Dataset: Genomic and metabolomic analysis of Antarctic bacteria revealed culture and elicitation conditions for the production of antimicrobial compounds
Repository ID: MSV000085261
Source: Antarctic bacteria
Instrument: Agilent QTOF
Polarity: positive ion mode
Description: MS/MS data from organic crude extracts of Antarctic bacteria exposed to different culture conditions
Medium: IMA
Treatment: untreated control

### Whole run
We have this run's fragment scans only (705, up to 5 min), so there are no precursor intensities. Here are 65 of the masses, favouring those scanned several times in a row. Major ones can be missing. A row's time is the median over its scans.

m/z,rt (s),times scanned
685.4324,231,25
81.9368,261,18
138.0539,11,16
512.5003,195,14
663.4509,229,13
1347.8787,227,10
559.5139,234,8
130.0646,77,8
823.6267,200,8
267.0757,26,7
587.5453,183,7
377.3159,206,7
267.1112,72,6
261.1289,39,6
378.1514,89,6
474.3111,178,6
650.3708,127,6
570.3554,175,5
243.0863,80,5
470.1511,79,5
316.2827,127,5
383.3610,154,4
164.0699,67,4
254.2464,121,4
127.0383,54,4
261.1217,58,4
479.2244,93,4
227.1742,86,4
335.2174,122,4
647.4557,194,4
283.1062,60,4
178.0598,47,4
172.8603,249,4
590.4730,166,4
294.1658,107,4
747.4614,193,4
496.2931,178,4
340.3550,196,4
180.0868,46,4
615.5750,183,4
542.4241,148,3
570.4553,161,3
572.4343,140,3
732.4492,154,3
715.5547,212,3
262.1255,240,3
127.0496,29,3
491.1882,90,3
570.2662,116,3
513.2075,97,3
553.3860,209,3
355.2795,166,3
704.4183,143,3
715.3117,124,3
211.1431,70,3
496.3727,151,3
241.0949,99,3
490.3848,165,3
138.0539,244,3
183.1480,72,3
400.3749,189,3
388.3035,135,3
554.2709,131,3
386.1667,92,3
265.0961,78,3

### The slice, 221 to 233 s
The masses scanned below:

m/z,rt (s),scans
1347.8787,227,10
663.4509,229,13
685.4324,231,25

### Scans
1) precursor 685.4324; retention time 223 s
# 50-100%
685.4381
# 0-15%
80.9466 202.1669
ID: Tentative composition C42H63NaO4P+. Another ion of the same compound would help confirm this.

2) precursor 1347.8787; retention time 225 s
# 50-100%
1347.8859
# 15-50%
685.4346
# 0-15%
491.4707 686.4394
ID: Composition C84H126NaO8P2+; not identified further. Another ion of the same compound would help confirm this.

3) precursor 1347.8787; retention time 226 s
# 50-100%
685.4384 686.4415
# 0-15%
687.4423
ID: Composition C84H126NaO8P2+; not identified further. Another ion of the same compound would help confirm this. Some main peaks are unassigned, so the spectrum may be mixed.

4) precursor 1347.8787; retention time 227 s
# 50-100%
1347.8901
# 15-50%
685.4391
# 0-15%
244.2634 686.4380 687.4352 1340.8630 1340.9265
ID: Composition C84H126NaO8P2+; not identified further. Another ion of the same compound would help confirm this.

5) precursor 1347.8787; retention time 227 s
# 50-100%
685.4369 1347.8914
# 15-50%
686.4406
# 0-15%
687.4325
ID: Composition C84H126NaO8P2+; not identified further. Another ion of the same compound would help confirm this. Some main peaks are unassigned, so the spectrum may be mixed.

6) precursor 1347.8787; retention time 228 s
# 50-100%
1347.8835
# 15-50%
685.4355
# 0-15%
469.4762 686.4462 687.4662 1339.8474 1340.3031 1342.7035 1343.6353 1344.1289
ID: Composition C84H126NaO8P2+; not identified further. Another ion of the same compound would help confirm this.

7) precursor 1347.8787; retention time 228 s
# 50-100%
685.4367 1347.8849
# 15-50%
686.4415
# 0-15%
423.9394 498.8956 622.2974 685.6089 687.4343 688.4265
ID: Composition C84H126NaO8P2+; not identified further. Another ion of the same compound would help confirm this. Some main peaks are unassigned, so the spectrum may be mixed.

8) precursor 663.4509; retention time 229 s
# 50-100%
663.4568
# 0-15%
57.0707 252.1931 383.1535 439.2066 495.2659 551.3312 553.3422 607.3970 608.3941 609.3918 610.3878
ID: Likely Tris(2,4-di-tert-butylphenyl)phosphate, CC(C)(C)c1ccc(OP(=O)(Oc2ccc(C(C)(C)C)cc2C(C)(C)C)Oc2ccc(C(C)(C)C)cc2C(C)(C)C)c(C(C)(C)C)c1 (C42H63O4P, [M+H]+). Estimated probability 0.86. Class: Organic phosphoric acids and derivatives.
Peaks:
- 663.4568 precursor
- 553.3422 C34H50O4P+
- 551.3312 C34H48O4P+
- 495.2659 C30H40O4P+
- 57.0707 C4H9+ from *C(C)(C)C
Ranked candidates for C42H63O4P [M+H]+:
- 0.86 Tris(2,4-di-tert-butylphenyl)phosphate, CC(C)(C)c1ccc(OP(=O)(Oc2ccc(C(C)(C)C)cc2C(C)(C)C)Oc2ccc(C(C)(C)C)cc2C(C)(C)C)c(C(C)(C)C)c1
- 0.14 other

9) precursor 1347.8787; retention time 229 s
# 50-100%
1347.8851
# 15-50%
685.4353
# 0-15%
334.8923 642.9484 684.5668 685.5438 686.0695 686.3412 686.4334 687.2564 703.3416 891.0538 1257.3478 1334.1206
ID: Appears at about the same time as scan 8, and together they fit one molecule, C42H63O4P, as [M+H]+ there and [2M+Na]+ here. That would make the ion C84H126NaO8P2+.

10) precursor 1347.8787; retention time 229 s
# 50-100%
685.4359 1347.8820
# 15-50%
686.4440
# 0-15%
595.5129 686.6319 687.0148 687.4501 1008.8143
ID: Appears at about the same time as scan 8, and together they fit one molecule, C42H63O4P, as [M+H]+ there and [2M+Na]+ here. The ion is then C84H126NaO8P2+.

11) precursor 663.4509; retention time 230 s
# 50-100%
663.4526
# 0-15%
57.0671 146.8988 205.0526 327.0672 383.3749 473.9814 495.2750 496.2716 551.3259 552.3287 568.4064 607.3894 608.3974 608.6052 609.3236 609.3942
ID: Likely Tris(2,4-di-tert-butylphenyl)phosphate, CC(C)(C)c1ccc(OP(=O)(Oc2ccc(C(C)(C)C)cc2C(C)(C)C)Oc2ccc(C(C)(C)C)cc2C(C)(C)C)c(C(C)(C)C)c1 (C42H63O4P, [M+H]+). Estimated probability 0.84. Class: Organic phosphoric acids and derivatives.
Peaks:
- 663.4526 precursor
- 607.3894 C38H56O4P+ (C4H8 lost)
- 551.3259 C34H48O4P+
Ranked candidates for C42H63O4P [M+H]+:
- 0.84 Tris(2,4-di-tert-butylphenyl)phosphate, CC(C)(C)c1ccc(OP(=O)(Oc2ccc(C(C)(C)C)cc2C(C)(C)C)Oc2ccc(C(C)(C)C)cc2C(C)(C)C)c(C(C)(C)C)c1
- 0.16 other

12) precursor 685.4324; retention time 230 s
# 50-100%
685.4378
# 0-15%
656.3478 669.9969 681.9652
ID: Elutes with scan 8, and together they fit one molecule, C42H63O4P, as [M+H]+ there and [M+Na]+ here. So this ion is probably C42H63NaO4P+.

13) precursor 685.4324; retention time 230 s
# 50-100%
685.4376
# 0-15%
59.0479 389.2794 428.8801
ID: Elutes with scan 8, and together they fit one molecule, C42H63O4P, as [M+H]+ there and [M+Na]+ here. So this ion is probably C42H63NaO4P+.
Peaks:
- 685.4376 precursor
- 59.0479 C3H7O+

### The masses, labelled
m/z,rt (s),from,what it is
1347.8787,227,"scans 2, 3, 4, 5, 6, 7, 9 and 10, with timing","probably [2M+Na]+ of the molecule that gives 663.4509 (likely Tris(2,4-di-tert-butylphenyl)phosphate), usually a lab contaminant"
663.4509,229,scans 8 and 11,"likely Tris(2,4-di-tert-butylphenyl)phosphate, C42H63O4P [M+H]+, usually a lab contaminant"
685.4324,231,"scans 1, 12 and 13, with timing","probably [M+Na]+ of the molecule that gives 663.4509 (likely Tris(2,4-di-tert-butylphenyl)phosphate), usually a lab contaminant"

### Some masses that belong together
- At 229 s, 3 masses probably come from one molecule, likely Tris(2,4-di-tert-butylphenyl)phosphate (C42H63O4P), usually a lab contaminant: 663.4509 [M+H]+, 685.4324 [M+Na]+ and 1347.8787 [2M+Na]+.